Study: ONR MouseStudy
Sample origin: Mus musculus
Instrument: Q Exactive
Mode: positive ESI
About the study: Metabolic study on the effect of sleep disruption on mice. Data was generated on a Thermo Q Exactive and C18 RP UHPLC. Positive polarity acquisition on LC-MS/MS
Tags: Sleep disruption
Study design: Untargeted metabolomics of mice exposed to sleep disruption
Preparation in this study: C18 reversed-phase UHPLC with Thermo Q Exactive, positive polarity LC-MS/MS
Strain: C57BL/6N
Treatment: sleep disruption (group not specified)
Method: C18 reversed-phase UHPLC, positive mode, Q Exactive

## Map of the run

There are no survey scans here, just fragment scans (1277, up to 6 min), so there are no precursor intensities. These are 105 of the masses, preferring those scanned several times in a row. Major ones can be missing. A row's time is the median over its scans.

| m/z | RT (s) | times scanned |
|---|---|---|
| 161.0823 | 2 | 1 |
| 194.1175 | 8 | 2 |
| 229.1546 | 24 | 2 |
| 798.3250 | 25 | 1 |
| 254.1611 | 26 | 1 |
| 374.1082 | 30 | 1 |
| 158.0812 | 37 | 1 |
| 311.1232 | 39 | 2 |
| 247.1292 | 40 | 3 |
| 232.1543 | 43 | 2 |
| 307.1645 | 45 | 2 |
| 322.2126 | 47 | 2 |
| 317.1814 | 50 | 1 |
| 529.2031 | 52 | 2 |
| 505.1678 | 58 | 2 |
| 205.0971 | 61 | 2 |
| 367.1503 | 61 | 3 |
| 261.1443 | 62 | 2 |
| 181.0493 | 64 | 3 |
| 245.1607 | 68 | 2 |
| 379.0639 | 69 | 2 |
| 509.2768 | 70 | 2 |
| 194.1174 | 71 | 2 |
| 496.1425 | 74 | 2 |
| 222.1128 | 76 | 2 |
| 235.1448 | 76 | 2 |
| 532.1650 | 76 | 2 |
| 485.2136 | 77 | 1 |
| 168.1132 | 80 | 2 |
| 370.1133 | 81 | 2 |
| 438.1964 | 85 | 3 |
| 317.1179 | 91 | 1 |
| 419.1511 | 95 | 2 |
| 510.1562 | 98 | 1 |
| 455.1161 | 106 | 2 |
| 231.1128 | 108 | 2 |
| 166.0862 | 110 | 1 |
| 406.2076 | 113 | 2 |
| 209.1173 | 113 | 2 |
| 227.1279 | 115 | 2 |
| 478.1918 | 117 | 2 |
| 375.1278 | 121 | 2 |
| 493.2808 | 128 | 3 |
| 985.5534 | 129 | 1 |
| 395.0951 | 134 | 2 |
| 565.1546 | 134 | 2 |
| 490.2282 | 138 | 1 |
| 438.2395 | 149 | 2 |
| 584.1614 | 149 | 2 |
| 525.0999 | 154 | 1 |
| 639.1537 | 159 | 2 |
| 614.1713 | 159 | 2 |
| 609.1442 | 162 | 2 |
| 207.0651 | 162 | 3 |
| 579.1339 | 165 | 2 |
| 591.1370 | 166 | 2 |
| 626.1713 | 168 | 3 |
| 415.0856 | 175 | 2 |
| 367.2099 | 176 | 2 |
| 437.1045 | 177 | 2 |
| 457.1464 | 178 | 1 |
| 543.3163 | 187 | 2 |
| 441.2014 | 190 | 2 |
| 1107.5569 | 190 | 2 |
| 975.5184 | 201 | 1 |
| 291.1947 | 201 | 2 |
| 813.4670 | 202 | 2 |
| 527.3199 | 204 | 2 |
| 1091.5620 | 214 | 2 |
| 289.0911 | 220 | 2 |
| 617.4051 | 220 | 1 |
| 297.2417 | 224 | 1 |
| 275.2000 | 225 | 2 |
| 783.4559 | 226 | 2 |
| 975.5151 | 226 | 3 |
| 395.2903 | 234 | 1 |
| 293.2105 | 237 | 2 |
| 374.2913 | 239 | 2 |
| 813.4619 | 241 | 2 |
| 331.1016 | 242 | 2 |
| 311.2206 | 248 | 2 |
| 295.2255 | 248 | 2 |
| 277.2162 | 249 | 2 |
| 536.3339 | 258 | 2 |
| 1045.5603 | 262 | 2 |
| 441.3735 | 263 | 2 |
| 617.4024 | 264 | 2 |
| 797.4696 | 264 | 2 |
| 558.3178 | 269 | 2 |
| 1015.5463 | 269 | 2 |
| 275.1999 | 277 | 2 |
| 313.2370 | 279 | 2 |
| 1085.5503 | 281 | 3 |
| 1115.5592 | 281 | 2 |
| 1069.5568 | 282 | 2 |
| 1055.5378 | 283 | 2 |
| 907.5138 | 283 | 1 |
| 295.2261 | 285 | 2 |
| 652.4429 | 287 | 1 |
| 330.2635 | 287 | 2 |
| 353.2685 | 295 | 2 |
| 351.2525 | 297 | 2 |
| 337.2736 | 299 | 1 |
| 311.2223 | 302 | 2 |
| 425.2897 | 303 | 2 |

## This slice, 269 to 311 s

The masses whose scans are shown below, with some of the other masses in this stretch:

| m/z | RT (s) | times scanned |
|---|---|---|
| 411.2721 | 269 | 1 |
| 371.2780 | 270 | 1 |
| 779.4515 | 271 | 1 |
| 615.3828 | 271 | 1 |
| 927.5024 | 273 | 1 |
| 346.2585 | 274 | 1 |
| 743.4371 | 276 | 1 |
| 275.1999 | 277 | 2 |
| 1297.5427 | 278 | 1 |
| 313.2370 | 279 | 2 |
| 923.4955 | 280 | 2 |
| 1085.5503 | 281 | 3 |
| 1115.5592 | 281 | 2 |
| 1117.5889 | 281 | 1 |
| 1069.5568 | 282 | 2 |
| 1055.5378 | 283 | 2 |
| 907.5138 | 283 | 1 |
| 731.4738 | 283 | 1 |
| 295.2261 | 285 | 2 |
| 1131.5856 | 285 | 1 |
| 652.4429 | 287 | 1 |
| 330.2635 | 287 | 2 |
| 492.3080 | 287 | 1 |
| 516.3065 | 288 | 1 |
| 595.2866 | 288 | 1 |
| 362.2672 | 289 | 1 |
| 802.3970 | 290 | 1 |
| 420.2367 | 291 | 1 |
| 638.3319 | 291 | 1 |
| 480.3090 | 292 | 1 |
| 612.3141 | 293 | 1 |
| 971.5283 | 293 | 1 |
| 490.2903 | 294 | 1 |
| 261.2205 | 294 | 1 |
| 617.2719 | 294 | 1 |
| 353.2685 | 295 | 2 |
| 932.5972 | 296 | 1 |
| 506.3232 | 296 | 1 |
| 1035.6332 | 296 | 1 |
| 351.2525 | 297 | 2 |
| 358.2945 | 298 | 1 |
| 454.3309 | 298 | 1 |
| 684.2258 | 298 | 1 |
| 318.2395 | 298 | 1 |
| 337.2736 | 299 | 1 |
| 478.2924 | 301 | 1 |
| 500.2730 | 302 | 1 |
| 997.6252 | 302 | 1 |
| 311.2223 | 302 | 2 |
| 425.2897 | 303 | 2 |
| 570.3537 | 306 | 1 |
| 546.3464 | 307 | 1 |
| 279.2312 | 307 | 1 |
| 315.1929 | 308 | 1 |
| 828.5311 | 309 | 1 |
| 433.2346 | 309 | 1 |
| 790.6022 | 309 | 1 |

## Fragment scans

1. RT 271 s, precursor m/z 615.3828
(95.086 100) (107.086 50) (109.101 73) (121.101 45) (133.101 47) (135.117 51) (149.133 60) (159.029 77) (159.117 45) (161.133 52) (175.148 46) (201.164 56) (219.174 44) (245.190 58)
Best ion formula, uncertain: C35H55N2O5S+. This ion alone may not settle the call.
Fragment ions: 245.190: C17H25O+; 219.174: C15H23O+; 201.164: C15H21+; 175.148: C13H19+; 161.133: C12H17+; 159.117: C12H15+; 159.029: C6H7O5+; 149.133: C11H17+; 135.117: C10H15+; 133.101: C10H13+; 121.101: C9H13+; 109.101: C8H13+; 107.086: C8H11+; 95.086: C7H11+

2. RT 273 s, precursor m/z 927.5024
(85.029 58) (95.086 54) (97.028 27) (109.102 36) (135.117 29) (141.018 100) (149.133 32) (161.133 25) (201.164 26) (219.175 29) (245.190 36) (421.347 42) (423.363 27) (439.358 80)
Fragments with one fitting formula: 161.133 C12H17+, 149.133 C11H17+, 135.117 C10H15+, 109.102 C8H13+, 95.086 C7H11+, 85.029 C4H5O2+.

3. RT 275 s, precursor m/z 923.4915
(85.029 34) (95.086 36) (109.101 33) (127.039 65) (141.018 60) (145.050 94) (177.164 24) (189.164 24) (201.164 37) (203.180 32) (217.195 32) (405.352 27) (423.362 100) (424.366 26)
Fragments with one fitting formula: 109.101 C8H13+, 95.086 C7H11+, 85.029 C4H5O2+.

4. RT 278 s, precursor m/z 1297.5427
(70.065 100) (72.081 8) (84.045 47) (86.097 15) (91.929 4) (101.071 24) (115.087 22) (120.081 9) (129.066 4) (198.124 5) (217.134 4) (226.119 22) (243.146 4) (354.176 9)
Fragments with one fitting formula: 120.081 C8H10N+, 115.087 C5H11N2O+, 101.071 C4H9N2O+, 86.097 C5H12N+, 84.045 C4H6NO+, 72.081 C4H10N+, 70.065 C4H8N+. Possible markers: 86.097 (leucine or isoleucine immonium), 84.045 (glutamate or glutamine fragment), 70.065 (proline immonium).

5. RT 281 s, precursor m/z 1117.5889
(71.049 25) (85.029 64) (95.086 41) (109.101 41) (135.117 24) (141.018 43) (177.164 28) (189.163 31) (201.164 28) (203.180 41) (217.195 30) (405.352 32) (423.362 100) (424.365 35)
Fragments with one fitting formula: 135.117 C10H15+, 109.101 C8H13+, 95.086 C7H11+, 85.029 C4H5O2+, 71.049 C4H7O+.

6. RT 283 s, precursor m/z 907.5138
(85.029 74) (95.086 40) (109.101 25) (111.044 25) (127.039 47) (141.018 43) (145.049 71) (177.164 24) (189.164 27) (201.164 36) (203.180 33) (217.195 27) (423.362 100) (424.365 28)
Fragments with one fitting formula: 111.044 C6H7O2+, 109.101 C8H13+, 95.086 C7H11+, 85.029 C4H5O2+.

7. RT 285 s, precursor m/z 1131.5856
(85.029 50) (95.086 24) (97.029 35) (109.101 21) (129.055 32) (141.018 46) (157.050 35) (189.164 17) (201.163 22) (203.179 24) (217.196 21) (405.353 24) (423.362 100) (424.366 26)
Fragments with one fitting formula: 109.101 C8H13+, 97.029 C5H5O2+, 95.086 C7H11+, 85.029 C4H5O2+.

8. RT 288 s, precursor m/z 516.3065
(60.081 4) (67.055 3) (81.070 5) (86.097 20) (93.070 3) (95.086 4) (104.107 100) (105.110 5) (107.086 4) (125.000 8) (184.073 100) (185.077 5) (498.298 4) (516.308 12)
LPC 18:4, C26H46NO7P, [M+H]+; lysophosphatidylcholine by its class-specific fragments.
Fragment ions: 516.308: C26H47NO7P+ (precursor); 498.298: C26H45NO6P+ (loss of H2O); 184.073: C5H15NO4P+; 125.000: C2H6O4P+; 104.107: C5H14NO+; 86.097: C5H12N+; 81.070: C6H9+

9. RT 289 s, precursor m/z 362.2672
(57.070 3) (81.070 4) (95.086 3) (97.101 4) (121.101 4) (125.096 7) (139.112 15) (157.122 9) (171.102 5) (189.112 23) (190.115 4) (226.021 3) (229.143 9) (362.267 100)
Fragments with one fitting formula: 157.122 C9H17O2+, 139.112 C9H15O+, 121.101 C9H13+, 97.101 C7H13+, 95.086 C7H11+, 81.070 C6H9+, 57.070 C4H9+.

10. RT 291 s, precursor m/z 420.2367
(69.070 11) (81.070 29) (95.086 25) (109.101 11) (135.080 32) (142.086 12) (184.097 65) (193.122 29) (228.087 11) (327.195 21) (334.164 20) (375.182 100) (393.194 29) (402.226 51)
Best ion formula, uncertain: C23H34NO6+.
Fragment ions: 402.226: C23H32NO5+ (loss of H2O); 375.182: C21H27O6+ (loss of C2H7N); 334.164: C18H24NO5+ (loss of C5H10O); 327.195: C21H27O3+ (loss of C2H7NO3); 228.087: C10H14NO5+; 193.122: C12H17O2+; 184.097: C9H14NO3+; 142.086: C7H12NO2+; 135.080: C9H11O+; 109.101: C8H13+; 95.086: C7H11+; 81.070: C6H9+; 69.070: C5H9+

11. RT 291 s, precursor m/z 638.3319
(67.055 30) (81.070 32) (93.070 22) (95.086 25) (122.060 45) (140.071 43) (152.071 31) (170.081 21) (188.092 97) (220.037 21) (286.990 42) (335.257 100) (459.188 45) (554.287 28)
Tentatively Hexosyl LPE 18:3, CCC=CCC=CCC=CCCCCCCCC(=O)OC(CO)COP(=O)(O)OCCNC1OC(CO)C(O)C(O)C1O or a related isomer (C29H52NO12P, [M+H]+).
Fragment ions: 554.287: C28H45NO8P+; 335.257: C21H35O3+; 220.037: C7H11NO5P+; 188.092: C8H14NO4+; 170.081: C8H12NO3+; 152.071: C8H10NO2+; 140.071: C7H10NO2+; 122.060: C7H8NO+; 95.086: C7H11+; 93.070: C7H9+; 81.070: C6H9+; 67.055: C5H7+

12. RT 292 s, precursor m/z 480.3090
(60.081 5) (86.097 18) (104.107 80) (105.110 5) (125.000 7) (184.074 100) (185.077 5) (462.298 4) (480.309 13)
[M+H]+ of LPC 15:1, C23H46NO7P (rule-based lipid annotation).
Fragment ions: 480.309: C23H47NO7P+ (precursor); 462.298: C23H45NO6P+ (loss of H2O); 184.074: C5H15NO4P+; 125.000: C2H6O4P+; 104.107: C5H14NO+; 86.097: C5H12N+; 60.081: C3H10N+

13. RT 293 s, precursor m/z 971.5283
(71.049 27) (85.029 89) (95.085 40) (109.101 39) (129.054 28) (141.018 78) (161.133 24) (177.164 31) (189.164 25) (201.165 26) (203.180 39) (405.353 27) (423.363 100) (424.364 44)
Fragments with one fitting formula: 161.133 C12H17+, 109.101 C8H13+, 95.085 C7H11+, 85.029 C4H5O2+, 71.049 C4H7O+.

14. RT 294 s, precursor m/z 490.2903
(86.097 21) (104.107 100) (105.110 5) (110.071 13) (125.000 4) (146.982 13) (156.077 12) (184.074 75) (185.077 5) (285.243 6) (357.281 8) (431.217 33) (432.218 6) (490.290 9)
Tentative: LPC 14:0 (C22H46NO7P, [M+Na]+). Branching and the place of the chain on the backbone are not determined.
Fragment ions: 490.290: C22H46NNaO7P+ (precursor); 431.217: C19H37NaO7P+ (loss of C3H9N); 285.243: C17H33O3+; 146.982: C2H5NaO4P+; 104.107: C5H14NO+; 86.097: C5H12N+

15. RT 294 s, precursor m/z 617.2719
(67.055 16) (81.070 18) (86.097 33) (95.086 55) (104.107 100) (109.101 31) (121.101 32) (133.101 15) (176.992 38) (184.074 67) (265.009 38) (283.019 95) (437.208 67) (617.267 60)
Precursor loses C6H12O6 to 437.208. Fragments with one fitting formula: 133.101 C10H13+, 121.101 C9H13+, 109.101 C8H13+, 104.107 C5H14NO+, 95.086 C7H11+, 86.097 C5H12N+, 81.070 C6H9+, 67.055 C5H7+. Possible markers: 104.107 (choline).

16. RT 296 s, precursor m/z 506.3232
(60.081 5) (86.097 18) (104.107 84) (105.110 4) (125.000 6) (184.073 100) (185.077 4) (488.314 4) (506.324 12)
LPC 17:2, C25H48NO7P, [M+H]+; lysophosphatidylcholine by its class-specific fragments. Double-bond position and branching are not determined.
Fragment ions: 506.324: C25H49NO7P+ (precursor); 488.314: C25H47NO6P+ (loss of H2O); 184.073: C5H15NO4P+; 125.000: C2H6O4P+; 104.107: C5H14NO+; 86.097: C5H12N+; 60.081: C3H10N+

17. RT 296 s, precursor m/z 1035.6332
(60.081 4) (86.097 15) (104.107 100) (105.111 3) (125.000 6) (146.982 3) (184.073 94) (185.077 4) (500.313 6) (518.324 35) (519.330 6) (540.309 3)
Probably LPC 18:3, C26H48NO7P, as [2M+H]+. This ion alone may not settle the call.
Fragment ions: 184.073: C5H15NO4P+; 125.000: C2H6O4P+; 104.107: C5H14NO+; 86.097: C5H12N+

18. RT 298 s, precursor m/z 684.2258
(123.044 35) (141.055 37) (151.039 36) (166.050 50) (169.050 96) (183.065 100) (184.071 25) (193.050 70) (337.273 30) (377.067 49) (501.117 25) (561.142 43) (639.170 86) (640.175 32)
Tentative formulas, best first: C29H38N3O16+, score 0.08. Precursor loses C2H7N to 639.170.

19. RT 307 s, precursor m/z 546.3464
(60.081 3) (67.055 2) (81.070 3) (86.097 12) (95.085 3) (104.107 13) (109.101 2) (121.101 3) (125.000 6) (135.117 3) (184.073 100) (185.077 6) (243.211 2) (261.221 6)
Fragments with one fitting formula: 104.107 C5H14NO+, 86.097 C5H12N+.

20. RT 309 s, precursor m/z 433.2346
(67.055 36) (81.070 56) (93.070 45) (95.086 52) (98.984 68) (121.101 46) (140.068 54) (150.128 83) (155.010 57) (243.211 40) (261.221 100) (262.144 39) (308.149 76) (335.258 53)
Ion C21H38O7P+, likely [M+H]+ of C21H37O7P; structure open.
Fragment ions: 335.258: C21H35O3+ (loss of H3PO4); 261.221: C18H29O+; 243.211: C18H27+; 155.010: C3H8O5P+; 121.101: C9H13+; 98.984: H4O4P+; 95.086: C7H11+; 93.070: C7H9+; 81.070: C6H9+; 67.055: C5H7+

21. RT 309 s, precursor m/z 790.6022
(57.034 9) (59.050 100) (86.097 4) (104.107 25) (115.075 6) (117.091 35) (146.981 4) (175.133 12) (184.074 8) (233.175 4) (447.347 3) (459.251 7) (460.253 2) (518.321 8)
Fragments with one fitting formula: 104.107 C5H14NO+, 59.050 C3H7O+, 57.034 C3H5O+. Possible markers: 104.107 (choline).

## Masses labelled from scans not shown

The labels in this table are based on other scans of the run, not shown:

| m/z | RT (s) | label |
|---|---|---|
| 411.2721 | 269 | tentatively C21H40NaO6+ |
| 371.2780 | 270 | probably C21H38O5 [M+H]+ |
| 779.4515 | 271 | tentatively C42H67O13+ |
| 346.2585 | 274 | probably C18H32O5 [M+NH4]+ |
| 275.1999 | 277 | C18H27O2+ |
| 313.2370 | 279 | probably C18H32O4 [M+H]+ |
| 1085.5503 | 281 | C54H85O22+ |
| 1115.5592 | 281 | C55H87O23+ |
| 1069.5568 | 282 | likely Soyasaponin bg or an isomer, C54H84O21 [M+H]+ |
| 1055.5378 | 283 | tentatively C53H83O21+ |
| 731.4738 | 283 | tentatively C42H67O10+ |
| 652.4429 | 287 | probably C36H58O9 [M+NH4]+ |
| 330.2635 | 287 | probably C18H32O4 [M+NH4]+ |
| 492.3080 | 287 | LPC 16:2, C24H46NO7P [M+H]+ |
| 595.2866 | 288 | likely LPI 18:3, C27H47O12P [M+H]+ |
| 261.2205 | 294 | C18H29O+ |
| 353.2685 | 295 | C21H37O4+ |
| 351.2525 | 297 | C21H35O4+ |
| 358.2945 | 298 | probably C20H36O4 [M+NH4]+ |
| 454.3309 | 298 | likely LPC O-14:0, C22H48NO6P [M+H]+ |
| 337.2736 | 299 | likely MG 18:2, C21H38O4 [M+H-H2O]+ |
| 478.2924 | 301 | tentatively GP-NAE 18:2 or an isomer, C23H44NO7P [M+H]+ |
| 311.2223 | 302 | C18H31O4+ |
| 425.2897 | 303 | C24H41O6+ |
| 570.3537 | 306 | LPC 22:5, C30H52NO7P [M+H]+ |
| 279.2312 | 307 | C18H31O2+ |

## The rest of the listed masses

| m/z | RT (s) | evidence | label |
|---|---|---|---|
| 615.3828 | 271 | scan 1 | tentatively C35H55N2O5S+ |
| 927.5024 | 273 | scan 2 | unknown |
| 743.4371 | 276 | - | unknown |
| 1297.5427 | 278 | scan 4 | unknown |
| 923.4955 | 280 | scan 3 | unknown |
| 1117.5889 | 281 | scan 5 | unknown |
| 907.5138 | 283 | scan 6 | unknown |
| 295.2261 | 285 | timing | probably [M+H-H2O]+ of the molecule that gives 330.2635 (C18H32O4) |
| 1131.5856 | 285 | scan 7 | unknown |
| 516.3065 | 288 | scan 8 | LPC 18:4, C26H46NO7P [M+H]+ |
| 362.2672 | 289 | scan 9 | unknown |
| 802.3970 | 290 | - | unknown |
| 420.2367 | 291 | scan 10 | tentatively C23H34NO6+ |
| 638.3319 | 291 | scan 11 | tentatively Hexosyl LPE 18:3 or an isomer, C29H52NO12P [M+H]+ |
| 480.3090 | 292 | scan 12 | LPC 15:1, C23H46NO7P [M+H]+ |
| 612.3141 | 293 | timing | probably [M+NH4]+ of the molecule that gives 595.2866 (likely LPI 18:3) |
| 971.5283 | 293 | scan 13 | unknown |
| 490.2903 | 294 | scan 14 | tentatively LPC 14:0 or an isomer, C22H46NO7P [M+Na]+ |
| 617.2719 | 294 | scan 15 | unknown |
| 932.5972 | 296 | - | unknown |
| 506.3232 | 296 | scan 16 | LPC 17:2, C25H48NO7P [M+H]+ |
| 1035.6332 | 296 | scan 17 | likely LPC 18:3, C26H48NO7P [2M+H]+ |
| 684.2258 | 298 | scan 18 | unknown |
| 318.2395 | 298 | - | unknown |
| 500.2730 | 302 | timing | probably [M+Na]+ of the molecule that gives 478.2924 (tentatively GP-NAE 18:2 or an isomer) |
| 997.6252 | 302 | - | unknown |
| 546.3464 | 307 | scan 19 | unknown |
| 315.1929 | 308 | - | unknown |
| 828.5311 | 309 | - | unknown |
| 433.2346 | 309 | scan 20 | probably C21H37O7P [M+H]+ |
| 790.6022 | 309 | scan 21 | unknown |

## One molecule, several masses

- At 287 s, 2 masses probably come from one molecule, C18H32O4: 330.2635 [M+NH4]+ and 295.2261 [M+H-H2O]+.
- At 288 s, 2 masses probably come from one molecule, likely LPI 18:3 (C27H47O12P): 595.2866 [M+H]+ and 612.3141 [M+NH4]+.
- At 301 s, 2 masses probably come from one molecule, tentatively GP-NAE 18:2 or an isomer (C23H44NO7P): 478.2924 [M+H]+ and 500.2730 [M+Na]+.